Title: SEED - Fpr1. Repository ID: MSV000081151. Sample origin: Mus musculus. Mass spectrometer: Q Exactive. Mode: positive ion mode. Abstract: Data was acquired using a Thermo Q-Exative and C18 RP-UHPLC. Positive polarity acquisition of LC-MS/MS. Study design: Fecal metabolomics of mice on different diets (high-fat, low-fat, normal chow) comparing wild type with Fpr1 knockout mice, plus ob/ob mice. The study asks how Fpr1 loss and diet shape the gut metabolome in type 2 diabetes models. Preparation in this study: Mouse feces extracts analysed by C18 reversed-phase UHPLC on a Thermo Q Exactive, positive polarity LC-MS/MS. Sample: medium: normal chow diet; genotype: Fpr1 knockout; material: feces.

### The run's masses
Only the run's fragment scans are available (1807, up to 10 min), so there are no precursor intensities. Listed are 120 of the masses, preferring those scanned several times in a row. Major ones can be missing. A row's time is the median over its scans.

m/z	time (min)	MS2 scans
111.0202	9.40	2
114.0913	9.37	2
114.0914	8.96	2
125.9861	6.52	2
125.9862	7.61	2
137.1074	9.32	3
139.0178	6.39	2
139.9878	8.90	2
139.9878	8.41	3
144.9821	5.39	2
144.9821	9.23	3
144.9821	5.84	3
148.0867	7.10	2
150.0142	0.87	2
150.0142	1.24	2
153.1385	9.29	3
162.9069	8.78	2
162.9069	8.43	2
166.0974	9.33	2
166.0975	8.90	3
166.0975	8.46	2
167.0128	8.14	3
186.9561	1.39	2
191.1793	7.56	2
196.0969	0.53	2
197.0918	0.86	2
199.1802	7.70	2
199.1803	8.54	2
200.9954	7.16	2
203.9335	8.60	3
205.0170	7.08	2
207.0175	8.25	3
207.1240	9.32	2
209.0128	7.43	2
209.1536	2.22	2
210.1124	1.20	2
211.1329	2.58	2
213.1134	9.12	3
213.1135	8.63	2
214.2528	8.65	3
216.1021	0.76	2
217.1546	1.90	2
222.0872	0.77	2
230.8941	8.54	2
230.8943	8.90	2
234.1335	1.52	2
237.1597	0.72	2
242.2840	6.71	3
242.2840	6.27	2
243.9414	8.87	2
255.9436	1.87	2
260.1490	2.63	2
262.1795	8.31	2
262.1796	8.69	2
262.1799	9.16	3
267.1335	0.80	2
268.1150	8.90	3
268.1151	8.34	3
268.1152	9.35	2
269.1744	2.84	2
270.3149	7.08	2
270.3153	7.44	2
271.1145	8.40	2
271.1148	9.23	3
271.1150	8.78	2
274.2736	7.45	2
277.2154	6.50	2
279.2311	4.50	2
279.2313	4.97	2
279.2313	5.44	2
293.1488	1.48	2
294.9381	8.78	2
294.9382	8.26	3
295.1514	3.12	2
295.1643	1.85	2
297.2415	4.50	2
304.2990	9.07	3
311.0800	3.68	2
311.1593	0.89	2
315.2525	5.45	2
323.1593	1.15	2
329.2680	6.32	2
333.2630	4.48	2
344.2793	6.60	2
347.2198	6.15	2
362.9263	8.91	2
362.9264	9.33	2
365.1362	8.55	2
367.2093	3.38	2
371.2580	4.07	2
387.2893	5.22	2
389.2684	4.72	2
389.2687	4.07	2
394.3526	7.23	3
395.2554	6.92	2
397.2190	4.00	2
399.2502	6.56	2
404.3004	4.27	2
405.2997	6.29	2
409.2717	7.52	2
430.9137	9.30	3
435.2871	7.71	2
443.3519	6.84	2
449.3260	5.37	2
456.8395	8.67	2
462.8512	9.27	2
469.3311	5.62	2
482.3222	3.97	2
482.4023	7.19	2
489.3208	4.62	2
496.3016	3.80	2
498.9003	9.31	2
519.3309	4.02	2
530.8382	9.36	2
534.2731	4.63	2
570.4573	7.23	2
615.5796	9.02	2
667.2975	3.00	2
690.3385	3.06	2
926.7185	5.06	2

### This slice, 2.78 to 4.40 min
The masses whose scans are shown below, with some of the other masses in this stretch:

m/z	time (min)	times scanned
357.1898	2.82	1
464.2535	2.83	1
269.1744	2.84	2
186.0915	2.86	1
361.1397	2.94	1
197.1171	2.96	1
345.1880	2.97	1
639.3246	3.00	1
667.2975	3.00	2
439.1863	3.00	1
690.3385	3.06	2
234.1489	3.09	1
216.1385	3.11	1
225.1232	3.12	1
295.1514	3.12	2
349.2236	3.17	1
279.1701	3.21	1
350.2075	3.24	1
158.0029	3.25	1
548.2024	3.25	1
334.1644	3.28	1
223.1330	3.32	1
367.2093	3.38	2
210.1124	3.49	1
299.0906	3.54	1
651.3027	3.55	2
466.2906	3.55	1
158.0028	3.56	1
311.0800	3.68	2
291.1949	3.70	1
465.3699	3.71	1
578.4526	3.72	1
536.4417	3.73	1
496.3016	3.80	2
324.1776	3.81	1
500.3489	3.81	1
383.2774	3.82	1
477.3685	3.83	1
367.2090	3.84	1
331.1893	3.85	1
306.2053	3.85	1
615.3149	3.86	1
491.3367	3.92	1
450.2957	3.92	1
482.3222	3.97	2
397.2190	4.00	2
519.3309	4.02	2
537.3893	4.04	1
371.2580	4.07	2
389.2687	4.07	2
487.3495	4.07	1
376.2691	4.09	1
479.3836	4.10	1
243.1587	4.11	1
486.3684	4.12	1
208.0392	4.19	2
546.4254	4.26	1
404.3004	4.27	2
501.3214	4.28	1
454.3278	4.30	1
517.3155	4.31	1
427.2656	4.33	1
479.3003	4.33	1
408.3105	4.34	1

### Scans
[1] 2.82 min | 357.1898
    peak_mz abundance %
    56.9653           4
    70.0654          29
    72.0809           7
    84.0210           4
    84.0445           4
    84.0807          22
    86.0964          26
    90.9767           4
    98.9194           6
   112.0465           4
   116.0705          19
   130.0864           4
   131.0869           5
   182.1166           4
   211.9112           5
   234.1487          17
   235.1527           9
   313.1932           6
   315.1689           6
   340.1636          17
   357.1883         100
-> Best ion formula, uncertain: C17H26N4NaO3+. Another ion of the same compound would help confirm this. Confidence 0.76.

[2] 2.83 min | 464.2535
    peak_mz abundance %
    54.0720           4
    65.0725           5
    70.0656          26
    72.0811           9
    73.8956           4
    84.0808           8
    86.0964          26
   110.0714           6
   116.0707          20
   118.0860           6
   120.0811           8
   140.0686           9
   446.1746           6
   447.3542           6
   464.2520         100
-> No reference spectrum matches. Formula candidates: C27H34N3O4+, score 0.33; C19H38N5O6S+, score 0.14. Fragments with one fitting formula: 116.0707 C5H10NO2+, 86.0964 C5H12N+, 84.0808 C5H10N+, 72.0811 C4H10N+, 70.0656 C4H8N+. Often a marker: 86.0964 (leucine or isoleucine immonium), 84.0808 (lysine or pipecolate immonium), 70.0656 (proline immonium); isomers are possible.

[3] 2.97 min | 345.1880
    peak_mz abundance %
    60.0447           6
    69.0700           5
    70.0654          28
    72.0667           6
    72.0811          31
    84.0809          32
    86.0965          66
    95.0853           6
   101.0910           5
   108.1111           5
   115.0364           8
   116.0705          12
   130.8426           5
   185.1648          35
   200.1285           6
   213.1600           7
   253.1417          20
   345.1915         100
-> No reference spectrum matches. No confident formula. Fragments with one fitting formula: 116.0705 C5H10NO2+, 86.0965 C5H12N+, 84.0809 C5H10N+, 72.0811 C4H10N+, 70.0654 C4H8N+. Often a marker: 86.0965 (leucine or isoleucine immonium), 84.0809 (lysine or pipecolate immonium), 70.0654 (proline immonium); isomers are possible.

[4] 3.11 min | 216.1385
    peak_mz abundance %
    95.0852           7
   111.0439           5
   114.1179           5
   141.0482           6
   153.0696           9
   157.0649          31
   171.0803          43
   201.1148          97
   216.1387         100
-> Best ion formula, uncertain: C14H18NO+. Confidence 0.81.

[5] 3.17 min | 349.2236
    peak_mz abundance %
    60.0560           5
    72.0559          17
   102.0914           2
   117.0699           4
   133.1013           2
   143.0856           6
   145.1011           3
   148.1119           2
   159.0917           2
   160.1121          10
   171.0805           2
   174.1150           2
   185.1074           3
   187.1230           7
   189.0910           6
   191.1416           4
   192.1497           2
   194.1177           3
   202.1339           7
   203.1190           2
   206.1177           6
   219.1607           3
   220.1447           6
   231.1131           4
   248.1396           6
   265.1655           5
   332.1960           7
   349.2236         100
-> Assigned product ions: 332.1960 C18H26N3O3+, 248.1396 C13H18N3O2+, 202.1339 C12H16N3+, 187.1230 C12H15N2+, 160.1121 C11H14N+, 143.0856 C11H11+. Formula C18H28N4O3 ([M+H]+), rings plus double bonds: 7. No structure assigned.

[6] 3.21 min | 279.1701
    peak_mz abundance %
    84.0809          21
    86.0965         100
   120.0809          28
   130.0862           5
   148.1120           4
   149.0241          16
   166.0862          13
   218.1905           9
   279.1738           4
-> Characteristic ions: 120.0809 phenylalanine immonium, 86.0965 leucine/isoleucine immonium. Formula C15H22N2O3, ion [M+H]+. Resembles H-Leu-Phe-OH (CC(C)CC(N)C(=O)NC(Cc1ccccc1)C(=O)O) but not peak for peak; possibly an isomer.

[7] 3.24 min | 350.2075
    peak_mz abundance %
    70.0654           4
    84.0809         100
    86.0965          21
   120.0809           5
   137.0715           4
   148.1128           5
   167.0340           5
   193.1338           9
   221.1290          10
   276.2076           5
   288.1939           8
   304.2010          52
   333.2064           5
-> Fragment formulas: 304.2010 C17H26N3O2+, 84.0809 C5H10N+. Best ion formula, uncertain: C18H28N3O4+. Confidence 0.77.

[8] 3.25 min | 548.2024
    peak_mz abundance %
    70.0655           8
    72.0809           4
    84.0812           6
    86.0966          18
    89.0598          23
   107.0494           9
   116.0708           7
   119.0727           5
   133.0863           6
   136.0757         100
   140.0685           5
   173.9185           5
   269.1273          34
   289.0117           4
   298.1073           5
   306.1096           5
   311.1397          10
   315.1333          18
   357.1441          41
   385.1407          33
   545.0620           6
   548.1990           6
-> C29H30N3O8+; most likely C29H29N3O8 as [M+H]+. No structure assigned. Confidence 0.92. Likely class: Carboxylic acids and derivatives.
Candidates for C29H29N3O8 [M+H]+, with the chance of each: CC(=O)NC1Cc2cccc(c2)Oc2cc(ccc2O)CC(C(=O)O)NC(=O)C(Cc2ccc(O)cc2)NC1=O: 36%; CC(=O)NC1Cc2ccc(cc2)Oc2cc(ccc2O)CC(C(=O)O)N=C(O)C(Cc2ccc(O)cc2)N=C1O: 20%; other: 44%

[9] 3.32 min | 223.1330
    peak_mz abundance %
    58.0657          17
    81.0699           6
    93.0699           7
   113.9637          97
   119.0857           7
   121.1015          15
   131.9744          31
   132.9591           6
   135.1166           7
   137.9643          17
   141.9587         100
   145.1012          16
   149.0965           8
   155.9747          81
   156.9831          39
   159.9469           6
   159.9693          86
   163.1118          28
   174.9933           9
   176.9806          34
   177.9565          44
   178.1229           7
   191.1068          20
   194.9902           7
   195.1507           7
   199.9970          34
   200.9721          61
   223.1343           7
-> Ion formula C13H19O3+; adduct and structure open. A better scan would help confirm this. Some main peaks are unassigned, so the spectrum may be mixed.

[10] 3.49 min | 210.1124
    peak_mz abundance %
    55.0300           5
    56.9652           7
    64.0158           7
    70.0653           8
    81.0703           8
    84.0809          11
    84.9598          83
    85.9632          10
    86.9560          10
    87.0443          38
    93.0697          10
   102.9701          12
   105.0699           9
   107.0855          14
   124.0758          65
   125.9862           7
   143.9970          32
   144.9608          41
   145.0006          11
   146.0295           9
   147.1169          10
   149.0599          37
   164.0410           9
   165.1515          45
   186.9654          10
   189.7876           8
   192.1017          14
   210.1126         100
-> C11H16NO3+; most likely C11H15NO3 as [M+H]+. No structure assigned.

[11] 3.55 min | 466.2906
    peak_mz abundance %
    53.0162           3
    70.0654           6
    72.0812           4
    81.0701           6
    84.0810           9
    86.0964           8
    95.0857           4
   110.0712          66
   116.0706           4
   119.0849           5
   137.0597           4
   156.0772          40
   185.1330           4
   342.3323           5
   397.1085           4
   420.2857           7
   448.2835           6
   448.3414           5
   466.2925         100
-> Fragment formulas: 420.2857 C23H38N3O4+, 156.0772 C6H10N3O2+, 110.0712 C5H8N3+, 86.0964 C5H12N+, 84.0810 C5H10N+, 70.0654 C4H8N+. Best ion formula, uncertain: C24H40N3O6+. Confidence 0.53.

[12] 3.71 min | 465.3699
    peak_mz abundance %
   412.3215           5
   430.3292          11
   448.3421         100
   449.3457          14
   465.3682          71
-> C27H49N2O4+; most likely C27H48N2O4 as [M+H]+. No structure assigned. Confidence 0.75. Likely class: Steroids and steroid derivatives.
Candidates for C27H48N2O4 [M+H]+, with the chance of each: CC(CCC(=O)NCCCN)C1CCC2C3C(O)C(O)C4CC(O)CCC4(C)C3CCC12C (in silico): 15%; CC(CCC(=O)NCCCN)C1C(O)CC2C3C(O)CC4CC(O)CCC4(C)C3CCC21C (in silico): 4%; other: 81%

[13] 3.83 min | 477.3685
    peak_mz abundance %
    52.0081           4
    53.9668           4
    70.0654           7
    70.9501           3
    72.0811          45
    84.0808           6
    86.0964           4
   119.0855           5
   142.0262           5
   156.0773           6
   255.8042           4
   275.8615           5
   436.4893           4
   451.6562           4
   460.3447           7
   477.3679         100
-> Best ion formula, uncertain: C28H49N2O4+. Confidence 0.83.

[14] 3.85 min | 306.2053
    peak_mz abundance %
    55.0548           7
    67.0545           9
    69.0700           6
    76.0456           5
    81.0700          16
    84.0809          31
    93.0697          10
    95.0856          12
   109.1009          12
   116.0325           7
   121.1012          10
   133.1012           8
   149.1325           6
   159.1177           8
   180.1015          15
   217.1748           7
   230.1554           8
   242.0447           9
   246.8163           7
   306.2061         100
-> Best ion formula, uncertain: C18H28NO3+. Confidence 0.55.

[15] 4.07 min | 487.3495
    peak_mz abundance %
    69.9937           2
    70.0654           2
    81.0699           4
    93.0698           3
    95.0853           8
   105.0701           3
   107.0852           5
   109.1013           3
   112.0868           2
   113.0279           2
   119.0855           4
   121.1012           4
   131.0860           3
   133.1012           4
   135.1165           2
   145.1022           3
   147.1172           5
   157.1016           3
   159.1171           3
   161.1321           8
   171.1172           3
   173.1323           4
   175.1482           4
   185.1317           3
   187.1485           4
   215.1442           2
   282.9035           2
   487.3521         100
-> [M+Na]+ of C27H48N2O4; probably 1,3-diaminopropane-CA, CC(CCC(=O)NCCCN)C1CCC2C3C(O)CC4CC(O)CCC4(C)C3CC(O)C12C or a near isomer. Confidence 0.87. Likely class: Steroids and steroid derivatives. Another ion of the same compound would help confirm this.

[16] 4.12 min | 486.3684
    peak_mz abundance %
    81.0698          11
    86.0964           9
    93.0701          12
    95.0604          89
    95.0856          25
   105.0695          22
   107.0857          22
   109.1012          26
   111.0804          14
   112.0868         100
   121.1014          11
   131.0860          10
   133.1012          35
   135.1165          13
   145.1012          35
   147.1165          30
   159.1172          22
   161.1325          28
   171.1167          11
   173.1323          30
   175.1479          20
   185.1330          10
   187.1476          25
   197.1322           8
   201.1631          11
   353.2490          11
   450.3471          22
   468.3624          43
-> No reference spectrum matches. No confident formula. Precursor loses 2 H2O to 450.3471. Fragments with one fitting formula: 147.1165 C11H15+, 145.1012 C11H13+, 133.1012 C10H13+, 112.0868 C5H10N3+, 95.0604 C5H7N2+.

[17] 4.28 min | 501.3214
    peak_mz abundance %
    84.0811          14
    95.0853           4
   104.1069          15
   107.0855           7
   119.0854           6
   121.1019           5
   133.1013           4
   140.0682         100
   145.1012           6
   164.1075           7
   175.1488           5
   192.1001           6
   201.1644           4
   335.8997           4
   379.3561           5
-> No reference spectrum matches. No confident formula. Fragments with one fitting formula: 164.1075 C10H14NO+, 119.0854 C9H11+, 107.0855 C8H11+, 104.1069 C5H14NO+, 84.0811 C5H10N+.

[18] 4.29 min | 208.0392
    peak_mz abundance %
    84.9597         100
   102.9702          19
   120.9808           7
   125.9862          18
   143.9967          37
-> Likely calcium adduct ion: CaC7H10N3O2+. Confidence 0.80.

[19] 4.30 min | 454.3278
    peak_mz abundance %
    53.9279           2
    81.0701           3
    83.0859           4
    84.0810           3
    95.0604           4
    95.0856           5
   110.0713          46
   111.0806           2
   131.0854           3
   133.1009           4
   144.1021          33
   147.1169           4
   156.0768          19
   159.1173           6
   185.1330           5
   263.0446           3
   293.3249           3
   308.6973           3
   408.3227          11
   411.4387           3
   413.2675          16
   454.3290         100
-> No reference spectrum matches. Formula candidates: C24H44N3O5+, score 0.84. If right, neutral C24H43N3O5, [M+H]+. Precursor loses CH2O2 to 408.3227. Fragments with one fitting formula: 159.1173 C12H15+, 156.0768 C6H10N3O2+, 144.1021 C7H14NO2+, 110.0713 C5H8N3+, 95.0856 C7H11+. Often a marker: 110.0713 (histidine immonium); isomers are possible.

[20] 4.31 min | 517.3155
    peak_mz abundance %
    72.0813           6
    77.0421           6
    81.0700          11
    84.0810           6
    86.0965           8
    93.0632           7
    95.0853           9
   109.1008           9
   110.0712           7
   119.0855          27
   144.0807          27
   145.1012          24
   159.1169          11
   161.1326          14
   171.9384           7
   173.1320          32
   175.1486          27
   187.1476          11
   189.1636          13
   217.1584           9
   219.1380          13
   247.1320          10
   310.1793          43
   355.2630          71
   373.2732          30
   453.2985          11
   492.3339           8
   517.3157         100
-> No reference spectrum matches. No confident formula. Precursor loses CH2O2 + H2O to 453.2985, C6H10O5 to 355.2630. Fragments with one fitting formula: 173.1320 C13H17+, 161.1326 C12H17+, 145.1012 C11H13+, 144.0807 C10H10N+, 119.0855 C9H11+.

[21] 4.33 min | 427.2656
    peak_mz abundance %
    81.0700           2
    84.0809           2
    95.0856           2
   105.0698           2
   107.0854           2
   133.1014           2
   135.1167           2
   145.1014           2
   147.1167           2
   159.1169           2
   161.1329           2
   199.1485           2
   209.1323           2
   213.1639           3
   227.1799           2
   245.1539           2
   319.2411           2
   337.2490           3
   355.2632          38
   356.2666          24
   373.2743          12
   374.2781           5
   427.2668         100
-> Ion formula C21H40NaO7+; adduct and structure open. Another ion of the same compound would help confirm this.

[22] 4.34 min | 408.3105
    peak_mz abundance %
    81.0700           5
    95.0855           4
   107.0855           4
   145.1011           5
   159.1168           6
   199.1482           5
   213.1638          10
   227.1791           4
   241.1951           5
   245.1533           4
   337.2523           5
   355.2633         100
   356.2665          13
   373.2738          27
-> Peaks explained: 373.2738 C24H37O3+, 355.2633 C24H35O2+, 213.1638 C16H21+, 159.1168 C12H15+. Tentatively 7alpha-hydroxy-3-oxo-5beta-cholan-24-oate, CC(CCC(=O)O)C1CCC2C3C(O)CC4CC(=O)CCC4(C)C3CCC12C or a related isomer (C24H38O4, [M+NH4]+). Confidence 0.69. Likely class: Steroids and steroid derivatives.

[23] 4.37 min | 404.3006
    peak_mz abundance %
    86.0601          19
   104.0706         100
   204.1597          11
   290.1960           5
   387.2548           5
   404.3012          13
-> Best ion formula, uncertain: C21H42NO6+. Another ion of the same compound would help confirm this. Confidence 0.83.

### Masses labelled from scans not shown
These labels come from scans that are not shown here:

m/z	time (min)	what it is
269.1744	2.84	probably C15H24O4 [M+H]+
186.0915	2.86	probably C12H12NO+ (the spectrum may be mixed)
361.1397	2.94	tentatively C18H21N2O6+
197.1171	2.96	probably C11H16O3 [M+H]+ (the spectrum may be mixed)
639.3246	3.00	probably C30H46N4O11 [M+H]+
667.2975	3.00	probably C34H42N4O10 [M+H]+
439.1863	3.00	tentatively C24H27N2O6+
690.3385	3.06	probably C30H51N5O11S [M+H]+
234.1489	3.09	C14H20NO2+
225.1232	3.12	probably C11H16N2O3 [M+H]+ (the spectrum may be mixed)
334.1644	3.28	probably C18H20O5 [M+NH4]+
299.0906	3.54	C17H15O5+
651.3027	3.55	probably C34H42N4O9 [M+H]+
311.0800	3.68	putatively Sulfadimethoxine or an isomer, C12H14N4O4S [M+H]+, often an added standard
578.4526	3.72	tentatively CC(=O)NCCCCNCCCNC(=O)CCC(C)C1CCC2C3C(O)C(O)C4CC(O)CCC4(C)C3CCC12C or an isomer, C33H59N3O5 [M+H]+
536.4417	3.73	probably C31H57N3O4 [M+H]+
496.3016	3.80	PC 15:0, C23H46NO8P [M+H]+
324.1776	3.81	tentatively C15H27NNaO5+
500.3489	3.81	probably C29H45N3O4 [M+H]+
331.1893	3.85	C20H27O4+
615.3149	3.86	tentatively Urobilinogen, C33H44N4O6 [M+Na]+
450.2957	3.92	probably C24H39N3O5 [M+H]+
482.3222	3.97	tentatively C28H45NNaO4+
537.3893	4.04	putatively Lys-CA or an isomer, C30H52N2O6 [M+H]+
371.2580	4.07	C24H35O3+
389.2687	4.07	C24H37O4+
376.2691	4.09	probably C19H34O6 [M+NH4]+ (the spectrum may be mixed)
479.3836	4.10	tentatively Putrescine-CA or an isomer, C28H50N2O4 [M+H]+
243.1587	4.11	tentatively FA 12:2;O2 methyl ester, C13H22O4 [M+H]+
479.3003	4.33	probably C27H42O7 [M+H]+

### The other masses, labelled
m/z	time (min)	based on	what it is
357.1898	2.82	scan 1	tentatively C17H26N4NaO3+
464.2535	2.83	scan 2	unlabelled
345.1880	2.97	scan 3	unlabelled
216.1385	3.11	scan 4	tentatively C14H18NO+
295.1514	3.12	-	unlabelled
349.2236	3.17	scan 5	probably C18H28N4O3 [M+H]+
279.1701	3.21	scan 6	tentatively H-Leu-Phe-OH or an isomer, C15H22N2O3 [M+H]+
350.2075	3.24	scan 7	tentatively C18H28N3O4+
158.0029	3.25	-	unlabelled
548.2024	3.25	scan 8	probably C29H29N3O8 [M+H]+
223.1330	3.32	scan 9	probably C13H19O3+ (the spectrum may be mixed)
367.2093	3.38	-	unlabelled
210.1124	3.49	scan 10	probably C11H15NO3 [M+H]+
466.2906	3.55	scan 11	tentatively C24H40N3O6+
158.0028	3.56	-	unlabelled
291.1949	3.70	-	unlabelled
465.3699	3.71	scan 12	probably C27H48N2O4 [M+H]+
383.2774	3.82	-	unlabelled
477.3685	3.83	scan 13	tentatively C28H49N2O4+
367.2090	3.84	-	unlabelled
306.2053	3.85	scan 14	tentatively C18H28NO3+
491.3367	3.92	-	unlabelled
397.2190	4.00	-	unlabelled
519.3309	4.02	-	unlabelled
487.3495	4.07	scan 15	likely 1,3-diaminopropane-CA or an isomer, C27H48N2O4 [M+Na]+
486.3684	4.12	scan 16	unlabelled
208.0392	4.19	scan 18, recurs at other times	probably a calcium adduct ion (perhaps background, or a peak's tail)
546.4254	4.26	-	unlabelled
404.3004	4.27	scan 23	tentatively C21H42NO6+
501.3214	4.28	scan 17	unlabelled
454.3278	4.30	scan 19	unlabelled
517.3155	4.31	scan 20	unlabelled
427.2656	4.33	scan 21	probably C21H40NaO7+
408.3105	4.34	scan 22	tentatively 7alpha-hydroxy-3-oxo-5beta-cholan-24-oate or an isomer, C24H38O4 [M+NH4]+